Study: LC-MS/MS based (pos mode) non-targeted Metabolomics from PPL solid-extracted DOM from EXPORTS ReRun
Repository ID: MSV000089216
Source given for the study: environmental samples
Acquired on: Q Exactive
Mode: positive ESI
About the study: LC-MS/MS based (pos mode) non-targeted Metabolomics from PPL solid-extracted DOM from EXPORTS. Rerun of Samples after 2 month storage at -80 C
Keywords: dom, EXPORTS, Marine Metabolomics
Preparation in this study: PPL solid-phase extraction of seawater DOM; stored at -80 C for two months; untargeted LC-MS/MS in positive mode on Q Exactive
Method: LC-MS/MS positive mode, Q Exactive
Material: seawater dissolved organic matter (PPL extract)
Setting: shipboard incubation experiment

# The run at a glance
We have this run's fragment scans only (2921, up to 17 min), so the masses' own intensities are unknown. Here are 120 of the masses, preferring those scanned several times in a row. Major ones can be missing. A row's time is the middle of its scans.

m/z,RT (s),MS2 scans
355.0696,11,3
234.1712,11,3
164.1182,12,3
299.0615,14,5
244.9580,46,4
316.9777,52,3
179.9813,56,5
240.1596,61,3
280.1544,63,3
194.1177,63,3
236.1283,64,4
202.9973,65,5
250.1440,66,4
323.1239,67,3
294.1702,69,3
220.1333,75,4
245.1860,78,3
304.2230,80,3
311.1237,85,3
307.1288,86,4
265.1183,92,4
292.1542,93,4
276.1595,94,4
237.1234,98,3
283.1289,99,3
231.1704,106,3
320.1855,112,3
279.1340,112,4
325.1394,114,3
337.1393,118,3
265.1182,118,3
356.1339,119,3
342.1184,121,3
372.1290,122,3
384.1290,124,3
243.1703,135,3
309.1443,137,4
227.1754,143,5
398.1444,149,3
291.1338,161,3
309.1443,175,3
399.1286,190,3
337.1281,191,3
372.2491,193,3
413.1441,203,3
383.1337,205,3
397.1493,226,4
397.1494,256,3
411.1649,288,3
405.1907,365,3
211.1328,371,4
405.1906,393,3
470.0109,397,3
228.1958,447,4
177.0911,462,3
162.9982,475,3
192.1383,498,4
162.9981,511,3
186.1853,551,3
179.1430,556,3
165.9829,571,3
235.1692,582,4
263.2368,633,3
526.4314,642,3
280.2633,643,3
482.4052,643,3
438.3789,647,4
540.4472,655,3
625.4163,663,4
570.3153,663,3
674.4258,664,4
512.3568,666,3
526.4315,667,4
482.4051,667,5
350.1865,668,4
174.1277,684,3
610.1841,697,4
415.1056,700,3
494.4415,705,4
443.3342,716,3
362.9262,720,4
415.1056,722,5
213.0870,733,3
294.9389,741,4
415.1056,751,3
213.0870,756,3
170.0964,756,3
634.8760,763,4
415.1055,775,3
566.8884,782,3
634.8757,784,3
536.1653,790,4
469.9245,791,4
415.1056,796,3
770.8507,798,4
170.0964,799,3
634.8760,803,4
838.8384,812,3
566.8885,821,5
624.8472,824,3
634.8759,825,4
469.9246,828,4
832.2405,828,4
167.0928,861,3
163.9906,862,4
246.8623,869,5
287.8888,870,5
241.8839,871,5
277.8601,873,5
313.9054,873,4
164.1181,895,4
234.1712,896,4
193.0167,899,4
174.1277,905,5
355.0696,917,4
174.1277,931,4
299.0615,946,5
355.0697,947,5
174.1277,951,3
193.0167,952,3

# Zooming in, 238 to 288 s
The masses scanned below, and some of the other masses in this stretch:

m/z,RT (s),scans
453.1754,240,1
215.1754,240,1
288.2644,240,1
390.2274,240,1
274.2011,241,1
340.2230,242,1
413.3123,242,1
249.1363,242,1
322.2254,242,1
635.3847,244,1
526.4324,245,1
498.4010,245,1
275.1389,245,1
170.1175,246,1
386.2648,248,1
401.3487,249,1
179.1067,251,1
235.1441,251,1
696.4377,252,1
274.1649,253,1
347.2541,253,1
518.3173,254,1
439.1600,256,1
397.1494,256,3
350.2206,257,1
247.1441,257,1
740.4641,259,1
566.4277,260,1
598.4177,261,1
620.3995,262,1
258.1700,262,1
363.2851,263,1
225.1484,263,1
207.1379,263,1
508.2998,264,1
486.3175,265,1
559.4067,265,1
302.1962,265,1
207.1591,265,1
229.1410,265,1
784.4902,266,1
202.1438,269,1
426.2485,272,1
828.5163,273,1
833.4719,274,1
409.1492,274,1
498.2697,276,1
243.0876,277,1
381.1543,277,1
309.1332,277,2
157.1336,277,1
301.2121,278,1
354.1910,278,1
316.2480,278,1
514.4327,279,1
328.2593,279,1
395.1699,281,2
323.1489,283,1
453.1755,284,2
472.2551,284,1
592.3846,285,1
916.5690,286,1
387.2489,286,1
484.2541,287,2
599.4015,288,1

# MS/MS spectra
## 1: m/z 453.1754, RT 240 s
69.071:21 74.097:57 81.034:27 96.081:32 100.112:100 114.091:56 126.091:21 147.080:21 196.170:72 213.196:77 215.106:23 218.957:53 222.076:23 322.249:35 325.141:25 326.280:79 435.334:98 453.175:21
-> Ion formula probably C22H29O10+. The call may need more than this one scan. Some main peaks are unassigned, so the spectrum may be mixed.

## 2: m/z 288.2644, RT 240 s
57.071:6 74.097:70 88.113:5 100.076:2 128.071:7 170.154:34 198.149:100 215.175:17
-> Small ions: 88.113 C5H14N+, 74.097 C4H12N+.

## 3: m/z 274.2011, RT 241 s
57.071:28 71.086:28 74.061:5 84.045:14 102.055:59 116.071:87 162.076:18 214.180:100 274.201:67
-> Ion C14H28NO4+, likely [M+H]+ of C14H27NO4; structure open. Class: Carboxylic acids and derivatives.
Chance of each structure for C14H27NO4 [M+H]+: 3-[2-carboxyethyl(octyl)amino]propanoic acid, CCCCCCCCN(CCC(=O)O)CCC(=O)O 0.36; 3-[2-carboxyethyl(2-ethylhexyl)amino]propanoic acid, CCCCC(CC)CN(CCC(=O)O)CCC(=O)O 0.18; not listed 0.46
Peaks: m/z 274.201 precursor; m/z 214.180 C12H24NO2+ (loss of C2H4O2); m/z 162.076 C6H12NO4+ (loss of C8H16); m/z 116.071 C5H10NO2+ (loss of C9H18O2); m/z 102.055 C4H8NO2+ (loss of C10H20O2); m/z 84.045 C4H6NO+ (loss of C10H22O3); m/z 74.061 C3H8NO+; m/z 71.086 C5H11+; m/z 57.071 C4H9+

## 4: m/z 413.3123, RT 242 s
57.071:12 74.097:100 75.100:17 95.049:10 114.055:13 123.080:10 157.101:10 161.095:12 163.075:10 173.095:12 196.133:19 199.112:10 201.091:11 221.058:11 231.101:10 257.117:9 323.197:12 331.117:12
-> Ion formula probably C21H41N4O4+. This ion alone may not settle the call.
Peaks: m/z 201.091 C13H13O2+; m/z 199.112 C14H15O+; m/z 196.133 C11H18NO2+; m/z 173.095 C10H11N3+•; m/z 163.075 C10H11O2+; m/z 161.095 C9H11N3+•; m/z 157.101 C12H13+; m/z 123.080 C8H11O+; m/z 114.055 C5H8NO2+; m/z 95.049 C6H7O+; m/z 74.097 C4H12N+; m/z 57.071 C4H9+

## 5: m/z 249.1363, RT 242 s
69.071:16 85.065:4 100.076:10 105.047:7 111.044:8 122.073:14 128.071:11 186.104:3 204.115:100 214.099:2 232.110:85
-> Ion C11H22ClN2O2+, likely [M+H]+ of C11H21ClN2O2; structure open. Class: Fatty Acyls.
Chance of each structure for C11H21ClN2O2 [M+H]+: NC(=O)CCCCC(=O)NCCCCCCl (in silico) 0.21; not listed 0.79
Peaks: m/z 232.110 C11H19ClNO2+ (loss of NH3); m/z 204.115 C10H19ClNO+ (loss of CH3NO); m/z 128.071 C6H10NO2+ (loss of C5H12ClN); m/z 122.073 C5H13ClN+ (loss of C6H9NO2); m/z 111.044 C6H7O2+; m/z 105.047 C5H10Cl+ (loss of C6H12N2O2); m/z 100.076 C5H10NO+ (loss of C6H12ClNO); m/z 69.071 C5H9+ (loss of C6H13ClN2O2)

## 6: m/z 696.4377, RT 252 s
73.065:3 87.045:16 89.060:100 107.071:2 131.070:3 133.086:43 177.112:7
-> [M+NH4]+ of C30H62O16, probably HO-PEG15-OH, OCCOCCOCCOCCOCCOCCOCCOCCOCCOCCOCCOCCOCCOCCOCCO. Class: Organooxygen compounds.
Chance of each structure for C30H62O16 [M+NH4]+: HO-PEG15-OH, OCCOCCOCCOCCOCCOCCOCCOCCOCCOCCOCCOCCOCCOCCOCCO 0.89; not listed 0.11
Peaks: m/z 177.112 C8H17O4+ from *CCOCCOCCOCCO; m/z 133.086 C6H13O3+ from *CCOCCOCCO; m/z 89.060 C4H9O2+ from *CCOCCO; m/z 87.045 C4H7O2+

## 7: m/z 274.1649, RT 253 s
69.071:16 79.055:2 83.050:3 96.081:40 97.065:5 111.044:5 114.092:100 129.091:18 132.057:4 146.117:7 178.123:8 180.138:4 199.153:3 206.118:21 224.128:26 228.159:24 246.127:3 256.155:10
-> [M+H]+ of C13H23NO5; best candidate, uncertain: 6-[(6-methoxy-6-oxohexyl)amino]-6-oxohexanoic acid, COC(=O)CCCCCNC(=O)CCCCC(=O)O. Class: Fatty Acyls.
Chance of each structure for C13H23NO5 [M+H]+: 6-[(6-methoxy-6-oxohexyl)amino]-6-oxohexanoic acid, COC(=O)CCCCCNC(=O)CCCCC(=O)O 0.66; not listed 0.34
Peaks: m/z 256.155 C13H22NO4+ (loss of H2O); m/z 228.159 C12H22NO3+ (loss of CH2O2); m/z 224.128 C12H18NO3+; m/z 206.118 C12H16NO2+; m/z 180.138 C11H18NO+ (loss of C2H6O4); m/z 178.123 C11H16NO+; m/z 146.117 C7H16NO2+ (loss of C6H8O3); m/z 129.091 C7H13O2+ (loss of C6H11NO3); m/z 114.092 C6H12NO+ (loss of C7H12O4); m/z 111.044 C6H7O2+ (loss of C7H17NO3); m/z 97.065 C6H9O+ (loss of C7H15NO4); m/z 96.081 C6H10N+ (loss of C7H14O5); m/z 69.071 C5H9+

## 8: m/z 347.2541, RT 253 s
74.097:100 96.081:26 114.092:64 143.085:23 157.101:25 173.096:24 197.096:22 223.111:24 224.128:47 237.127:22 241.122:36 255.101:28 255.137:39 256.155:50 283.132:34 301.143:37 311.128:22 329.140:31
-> Ion C17H35N2O5+, likely [M+NH4]+ of C17H31NO5; structure open.

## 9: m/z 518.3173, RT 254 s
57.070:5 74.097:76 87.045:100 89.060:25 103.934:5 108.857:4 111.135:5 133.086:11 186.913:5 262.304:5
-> Composition C22H48NO12+; not identified further. Class: Carboxylic acids and derivatives. A better scan would help confirm this.
Peaks: m/z 133.086 C6H13O3+; m/z 89.060 C4H9O2+; m/z 87.045 C4H7O2+; m/z 57.070 C4H9+

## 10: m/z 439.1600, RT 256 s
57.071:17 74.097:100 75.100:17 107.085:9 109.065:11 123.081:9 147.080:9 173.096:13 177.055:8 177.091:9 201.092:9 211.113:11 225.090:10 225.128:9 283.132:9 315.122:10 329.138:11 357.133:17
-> Ion formula probably C21H27O10+. A better scan would help confirm this. Some main peaks are unassigned, so the spectrum may be mixed.

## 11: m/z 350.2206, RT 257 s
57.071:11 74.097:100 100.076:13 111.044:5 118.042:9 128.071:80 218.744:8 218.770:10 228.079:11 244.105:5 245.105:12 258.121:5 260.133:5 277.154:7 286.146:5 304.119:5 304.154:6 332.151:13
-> Small ions: 128.071 C6H10NO2+, 111.044 C6H7O2+, 100.076 C5H10NO+, 74.097 C4H12N+.

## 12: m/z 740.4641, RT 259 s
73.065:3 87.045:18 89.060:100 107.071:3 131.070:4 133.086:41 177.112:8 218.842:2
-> [M+NH4]+ of C32H66O17, probably HO-PEG16-OH, OCCOCCOCCOCCOCCOCCOCCOCCOCCOCCOCCOCCOCCOCCOCCOCCO. Class: Organooxygen compounds.
Chance of each structure for C32H66O17 [M+NH4]+: HO-PEG16-OH, OCCOCCOCCOCCOCCOCCOCCOCCOCCOCCOCCOCCOCCOCCOCCOCCO 0.84; not listed 0.16
Peaks: m/z 177.112 C8H17O4+ from *CCOCCOCCOCCO; m/z 133.086 C6H13O3+ from *CCOCCOCCO; m/z 89.060 C4H9O2+ from *CCOCCO; m/z 87.045 C4H7O2+

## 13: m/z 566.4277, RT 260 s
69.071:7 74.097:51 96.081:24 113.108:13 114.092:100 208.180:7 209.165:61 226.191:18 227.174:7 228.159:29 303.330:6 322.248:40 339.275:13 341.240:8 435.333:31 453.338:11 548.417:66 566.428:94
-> [M+H]+ of C30H55N5O5; best candidate, uncertain: O=C1CCCCCNC(=O)CCCCCNC(=O)CCCCCNC(=O)CCCCCNC(=O)CCCCCN1.
Chance of each structure for C30H55N5O5 [M+H]+: O=C1CCCCCNC(=O)CCCCCNC(=O)CCCCCNC(=O)CCCCCNC(=O)CCCCCN1 0.57; not listed 0.43
Peaks: m/z 566.428 precursor; m/z 339.275 C18H35N4O2+; m/z 228.159 C12H22NO3+; m/z 209.165 C12H21N2O+; m/z 114.092 C6H12NO+; m/z 113.108 C6H13N2+; m/z 96.081 C6H10N+; m/z 74.097 C4H12N+; m/z 69.071 C5H9+

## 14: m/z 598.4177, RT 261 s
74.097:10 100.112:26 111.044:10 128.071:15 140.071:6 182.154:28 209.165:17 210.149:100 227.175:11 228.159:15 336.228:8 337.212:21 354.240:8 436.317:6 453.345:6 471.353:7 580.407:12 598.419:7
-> Ion C30H56N5O7+, likely [M+H]+ of C30H55N5O7; structure open.
Peaks: m/z 598.419 precursor; m/z 580.407 C30H54N5O6+ (loss of H2O); m/z 453.345 C24H45N4O4+ (loss of C6H11NO3); m/z 436.317 C24H42N3O4+ (loss of C6H14N2O3); m/z 354.240 C18H32N3O4+; m/z 337.212 C18H29N2O4+; m/z 228.159 C12H22NO3+; m/z 210.149 C12H20NO2+; m/z 209.165 C12H21N2O+; m/z 182.154 C11H20NO+; m/z 140.071 C7H10NO2+; m/z 128.071 C6H10NO2+; m/z 111.044 C6H7O2+; m/z 100.112 C6H14N+; m/z 74.097 C4H12N+

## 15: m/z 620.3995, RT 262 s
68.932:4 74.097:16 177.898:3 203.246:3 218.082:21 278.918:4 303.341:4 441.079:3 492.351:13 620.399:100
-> Comes out with scan 14, and together they fit one molecule, C30H55N5O7, as [M+H]+ there and [M+Na]+ here. So this ion is probably C30H55N5NaO7+.
Peaks: m/z 620.399 precursor; m/z 218.082 C12H12NO3+; m/z 74.097 C4H12N+

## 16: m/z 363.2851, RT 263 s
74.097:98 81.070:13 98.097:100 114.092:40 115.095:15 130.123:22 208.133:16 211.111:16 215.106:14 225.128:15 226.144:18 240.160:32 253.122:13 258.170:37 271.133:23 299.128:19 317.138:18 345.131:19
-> Small ions: 130.123 C7H16NO+, 114.092 C6H12NO+, 98.097 C6H12N+, 81.070 C6H9+, 74.097 C4H12N+. Formula candidates: C18H39N2O5+, score 0.19.

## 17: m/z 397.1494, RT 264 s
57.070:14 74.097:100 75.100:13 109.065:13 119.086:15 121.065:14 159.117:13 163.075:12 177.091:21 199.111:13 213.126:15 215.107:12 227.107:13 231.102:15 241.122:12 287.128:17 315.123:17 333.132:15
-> Ion C19H25O9+, likely [M+H]+ of C19H24O9; structure open.
Peaks: m/z 315.123 C18H19O5+; m/z 287.128 C17H19O4+ (loss of C2H6O5); m/z 231.102 C14H15O3+ (loss of C5H10O6); m/z 227.107 C15H15O2+ (loss of C4H10O7); m/z 215.107 C14H15O2+ (loss of C5H10O7); m/z 199.111 C14H15O+ (loss of C5H10O8); m/z 177.091 C11H13O2+; m/z 163.075 C10H11O2+; m/z 159.117 C12H15+; m/z 121.065 C8H9O+; m/z 119.086 C9H11+; m/z 109.065 C7H9O+; m/z 57.070 C4H9+

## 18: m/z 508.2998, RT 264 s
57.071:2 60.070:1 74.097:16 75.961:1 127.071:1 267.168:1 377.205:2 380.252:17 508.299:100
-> Ion C24H43N3NaO7+, likely [M+Na]+ of C24H43N3O7; structure open. Class: Carboxylic acids and derivatives. This ion alone may not settle the call.
Peaks: m/z 508.299 precursor; m/z 380.252 C18H35N3NaO4+ (loss of C6H8O3); m/z 377.205 C18H30N2NaO5+ (loss of C6H13NO2); m/z 267.168 C12H24N2NaO3+; m/z 74.097 C4H12N+; m/z 57.071 C4H9+

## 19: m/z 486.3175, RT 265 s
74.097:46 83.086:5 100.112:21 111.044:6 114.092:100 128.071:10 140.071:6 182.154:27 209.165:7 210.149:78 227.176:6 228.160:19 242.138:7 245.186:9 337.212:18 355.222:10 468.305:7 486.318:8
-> Comes out with scan 18, and together they fit one molecule, C24H43N3O7, as [M+Na]+ there and [M+H]+ here. [M+H]+ of C24H43N3O7; a weak lead is O=C(O)CCCCCNC(=O)CCCCCNC(=O)CCCCCNC(=O)CCCCC(=O)O or something close to it. Class: Carboxylic acids and derivatives.
Chance of each structure for C24H43N3O7 [M+H]+: O=C(O)CCCCCNC(=O)CCCCCNC(=O)CCCCCNC(=O)CCCCC(=O)O 0.18; not listed 0.82
Peaks: m/z 486.318 precursor; m/z 337.212 C18H29N2O4+ (loss of C6H15NO3); m/z 245.186 C12H25N2O3+; m/z 242.138 C12H20NO4+; m/z 228.160 C12H22NO3+; m/z 227.176 C12H23N2O2+; m/z 210.149 C12H20NO2+; m/z 209.165 C12H21N2O+; m/z 182.154 C11H20NO+; m/z 140.071 C7H10NO2+; m/z 128.071 C6H10NO2+; m/z 114.092 C6H12NO+; m/z 111.044 C6H7O2+; m/z 100.112 C6H14N+; m/z 83.086 C6H11+; m/z 74.097 C4H12N+

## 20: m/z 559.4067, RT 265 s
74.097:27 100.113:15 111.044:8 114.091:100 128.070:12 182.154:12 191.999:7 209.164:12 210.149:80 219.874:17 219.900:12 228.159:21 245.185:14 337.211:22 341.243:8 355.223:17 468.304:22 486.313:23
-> Ion C28H55N4O7+, likely [M+NH4]+ of C28H51N3O7; structure open.
Peaks: m/z 355.223 C18H31N2O5+; m/z 228.159 C12H22NO3+; m/z 210.149 C12H20NO2+; m/z 182.154 C11H20NO+; m/z 128.070 C6H10NO2+; m/z 114.091 C6H12NO+; m/z 111.044 C6H7O2+; m/z 100.113 C6H14N+; m/z 74.097 C4H12N+

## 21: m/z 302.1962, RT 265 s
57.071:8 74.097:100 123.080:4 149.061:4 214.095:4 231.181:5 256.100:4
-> Ion formula probably C15H28NO5+.
Peaks: m/z 74.097 C4H12N+; m/z 57.071 C4H9+

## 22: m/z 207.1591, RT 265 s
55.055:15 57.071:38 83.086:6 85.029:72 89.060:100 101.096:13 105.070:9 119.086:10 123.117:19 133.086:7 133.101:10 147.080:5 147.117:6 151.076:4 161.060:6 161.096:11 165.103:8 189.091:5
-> [M+H]+ of C10H22O4; probably Triethylene glycol monobutyl ether, CCCCOCCOCCOCCO or a near isomer.
Chance of each structure for C10H22O4 [M+H]+: Triethylene glycol monobutyl ether, CCCCOCCOCCOCCO 0.49; not listed 0.51
Peaks: m/z 133.086 C6H13O3+ (loss of C4H10O); m/z 123.117 C9H15+; m/z 119.086 C9H11+; m/z 105.070 C8H9+; m/z 101.096 C6H13O+ (loss of C4H10O3); m/z 89.060 C4H9O2+ (loss of C6H14O2); m/z 85.029 C4H5O2+; m/z 83.086 C6H11+; m/z 57.071 C4H9+ (loss of C6H14O4); m/z 55.055 C4H7+

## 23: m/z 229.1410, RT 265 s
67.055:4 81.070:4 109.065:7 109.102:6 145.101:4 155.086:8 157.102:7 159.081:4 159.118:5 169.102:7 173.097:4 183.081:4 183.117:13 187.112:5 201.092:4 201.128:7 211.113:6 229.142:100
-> Elutes with scan 22, and the two masses fit one molecule, C10H22O4, as [M+H]+ there and [M+Na]+ here. So this ion is probably C10H22NaO4+.

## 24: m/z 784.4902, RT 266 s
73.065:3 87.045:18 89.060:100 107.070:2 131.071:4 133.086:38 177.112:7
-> [M+NH4]+ of C34H70O18, probably HO-PEG17-OH, OCCOCCOCCOCCOCCOCCOCCOCCOCCOCCOCCOCCOCCOCCOCCOCCOCCO. Class: Organooxygen compounds.
Chance of each structure for C34H70O18 [M+NH4]+: HO-PEG17-OH, OCCOCCOCCOCCOCCOCCOCCOCCOCCOCCOCCOCCOCCOCCOCCOCCOCCO 0.87; not listed 0.13
Peaks: m/z 177.112 C8H17O4+ from *CCOCCOCCOCCO; m/z 133.086 C6H13O3+ from *CCOCCOCCO; m/z 89.060 C4H9O2+ from *CCOCCO; m/z 87.045 C4H7O2+

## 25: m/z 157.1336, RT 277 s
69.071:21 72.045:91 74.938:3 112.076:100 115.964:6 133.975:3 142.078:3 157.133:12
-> Ion C8H17N2O+, likely [M+H]+ of C8H16N2O; structure open.
Chance of each structure for C8H16N2O [M+H]+: N,N-dimethylpiperidine-1-carboxamide, CN(C)C(=O)N1CCCCC1 0.43; not listed 0.57
Peaks: m/z 157.133 precursor; m/z 112.076 C6H10NO+ (loss of C2H7N); m/z 72.045 C3H6NO+ (loss of C5H11N); m/z 69.071 C5H9+ (loss of C3H8N2O)

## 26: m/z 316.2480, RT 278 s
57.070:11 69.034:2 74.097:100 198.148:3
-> Composition C17H34NO4+; not identified further.
Peaks: m/z 74.097 C4H12N+; m/z 57.070 C4H9+

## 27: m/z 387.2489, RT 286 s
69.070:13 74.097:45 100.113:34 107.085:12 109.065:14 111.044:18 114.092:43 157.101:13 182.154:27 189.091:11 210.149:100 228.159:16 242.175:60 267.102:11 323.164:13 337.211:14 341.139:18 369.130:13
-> Ion C19H35N2O6+, likely [M+H]+ of C19H34N2O6; structure open.
Peaks: m/z 242.175 C13H24NO3+ (loss of C6H11NO3); m/z 210.149 C12H20NO2+ (loss of C7H15NO4); m/z 189.091 C12H13O2+; m/z 182.154 C11H20NO+; m/z 157.101 C12H13+; m/z 114.092 C6H12NO+; m/z 111.044 C6H7O2+; m/z 109.065 C7H9O+; m/z 107.085 C8H11+; m/z 100.113 C6H14N+; m/z 74.097 C4H12N+; m/z 69.070 C5H9+

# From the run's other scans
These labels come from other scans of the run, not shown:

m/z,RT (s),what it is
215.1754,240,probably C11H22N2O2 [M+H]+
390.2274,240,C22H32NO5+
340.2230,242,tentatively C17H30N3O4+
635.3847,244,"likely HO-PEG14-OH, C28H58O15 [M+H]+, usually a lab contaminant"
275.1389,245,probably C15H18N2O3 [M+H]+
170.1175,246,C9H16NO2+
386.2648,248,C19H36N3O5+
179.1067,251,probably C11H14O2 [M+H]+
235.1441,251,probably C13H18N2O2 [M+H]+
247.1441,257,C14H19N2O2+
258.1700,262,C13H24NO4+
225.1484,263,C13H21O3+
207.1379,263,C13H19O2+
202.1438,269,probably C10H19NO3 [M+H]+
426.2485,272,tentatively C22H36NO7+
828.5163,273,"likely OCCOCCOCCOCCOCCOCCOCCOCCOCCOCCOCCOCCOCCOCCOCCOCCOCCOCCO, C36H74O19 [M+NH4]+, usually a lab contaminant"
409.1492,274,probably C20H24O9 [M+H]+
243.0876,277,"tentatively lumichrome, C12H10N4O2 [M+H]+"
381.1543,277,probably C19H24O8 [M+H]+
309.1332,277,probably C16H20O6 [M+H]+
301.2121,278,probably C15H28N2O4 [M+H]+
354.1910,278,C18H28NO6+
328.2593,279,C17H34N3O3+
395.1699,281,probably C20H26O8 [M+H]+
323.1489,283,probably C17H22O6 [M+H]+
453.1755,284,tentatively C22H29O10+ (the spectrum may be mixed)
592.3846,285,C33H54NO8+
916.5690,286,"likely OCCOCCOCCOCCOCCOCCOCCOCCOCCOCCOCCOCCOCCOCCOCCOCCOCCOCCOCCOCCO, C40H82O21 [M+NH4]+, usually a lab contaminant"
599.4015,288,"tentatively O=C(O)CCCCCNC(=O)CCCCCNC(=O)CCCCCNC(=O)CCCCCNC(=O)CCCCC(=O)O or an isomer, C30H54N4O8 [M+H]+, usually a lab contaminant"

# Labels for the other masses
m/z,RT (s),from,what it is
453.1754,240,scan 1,tentatively C22H29O10+ (the spectrum may be mixed)
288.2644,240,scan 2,unknown
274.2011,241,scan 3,probably C14H27NO4 [M+H]+
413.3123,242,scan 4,tentatively C21H41N4O4+
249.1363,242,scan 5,probably C11H21ClN2O2 [M+H]+
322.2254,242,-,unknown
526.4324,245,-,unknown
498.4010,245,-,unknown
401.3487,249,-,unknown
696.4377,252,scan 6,"likely HO-PEG15-OH, C30H62O16 [M+NH4]+, usually a lab contaminant"
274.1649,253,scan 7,"tentatively 6-[(6-methoxy-6-oxohexyl)amino]-6-oxohexanoic acid, C13H23NO5 [M+H]+, usually a lab contaminant"
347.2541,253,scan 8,probably C17H31NO5 [M+NH4]+
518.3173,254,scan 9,probably C22H48NO12+
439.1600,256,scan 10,tentatively C21H27O10+ (the spectrum may be mixed)
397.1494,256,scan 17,probably C19H24O9 [M+H]+
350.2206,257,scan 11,unknown
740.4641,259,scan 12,"likely HO-PEG16-OH, C32H66O17 [M+NH4]+, usually a lab contaminant"
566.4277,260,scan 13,"tentatively O=C1CCCCCNC(=O)CCCCCNC(=O)CCCCCNC(=O)CCCCCNC(=O)CCCCCN1, C30H55N5O5 [M+H]+, usually a lab contaminant"
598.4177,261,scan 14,probably C30H55N5O7 [M+H]+
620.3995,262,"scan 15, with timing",probably [M+Na]+ of the molecule that gives 598.4177 (C30H55N5O7)
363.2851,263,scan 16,unknown
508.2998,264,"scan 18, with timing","probably [M+Na]+ of the molecule that gives 486.3175 (C24H43N3O7), usually a lab contaminant"
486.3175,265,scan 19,"tentatively O=C(O)CCCCCNC(=O)CCCCCNC(=O)CCCCCNC(=O)CCCCC(=O)O or an isomer, C24H43N3O7 [M+H]+, usually a lab contaminant"
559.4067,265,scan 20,probably C28H51N3O7 [M+NH4]+
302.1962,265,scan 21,tentatively C15H28NO5+
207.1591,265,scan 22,"likely Triethylene glycol monobutyl ether or an isomer, C10H22O4 [M+H]+, usually a lab contaminant"
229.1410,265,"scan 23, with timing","probably [M+Na]+ of the molecule that gives 207.1591 (likely Triethylene glycol monobutyl ether or an isomer), usually a lab contaminant"
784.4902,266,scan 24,"likely HO-PEG17-OH, C34H70O18 [M+NH4]+, usually a lab contaminant"
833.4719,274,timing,"probably [M+Na]+ of the molecule that gives 828.5163 (C36H74O19), usually a lab contaminant"
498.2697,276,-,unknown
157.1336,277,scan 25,probably C8H16N2O [M+H]+
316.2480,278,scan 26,C17H34NO4+
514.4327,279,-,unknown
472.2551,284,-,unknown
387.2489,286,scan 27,probably C19H34N2O6 [M+H]+
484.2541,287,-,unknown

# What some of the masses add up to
- At 261 s, 2 masses probably come from one molecule, C30H55N5O7: 598.4177 [M+H]+ and 620.3995 [M+Na]+.
- At 265 s, 2 masses probably come from one molecule, tentatively O=C(O)CCCCCNC(=O)CCCCCNC(=O)CCCCCNC(=O)CCCCC(=O)O or an isomer (C24H43N3O7), usually a lab contaminant: 486.3175 [M+H]+ and 508.2998 [M+Na]+.
- At 265 s, 2 masses probably come from one molecule, likely Triethylene glycol monobutyl ether or an isomer (C10H22O4), usually a lab contaminant: 207.1591 [M+H]+ and 229.1410 [M+Na]+.
- At 273 s, 2 masses probably come from one molecule, likely OCCOCCOCCOCCOCCOCCOCCOCCOCCOCCOCCOCCOCCOCCOCCOCCOCCOCCO (C36H74O19), usually a lab contaminant: 828.5163 [M+NH4]+ and 833.4719 [M+Na]+.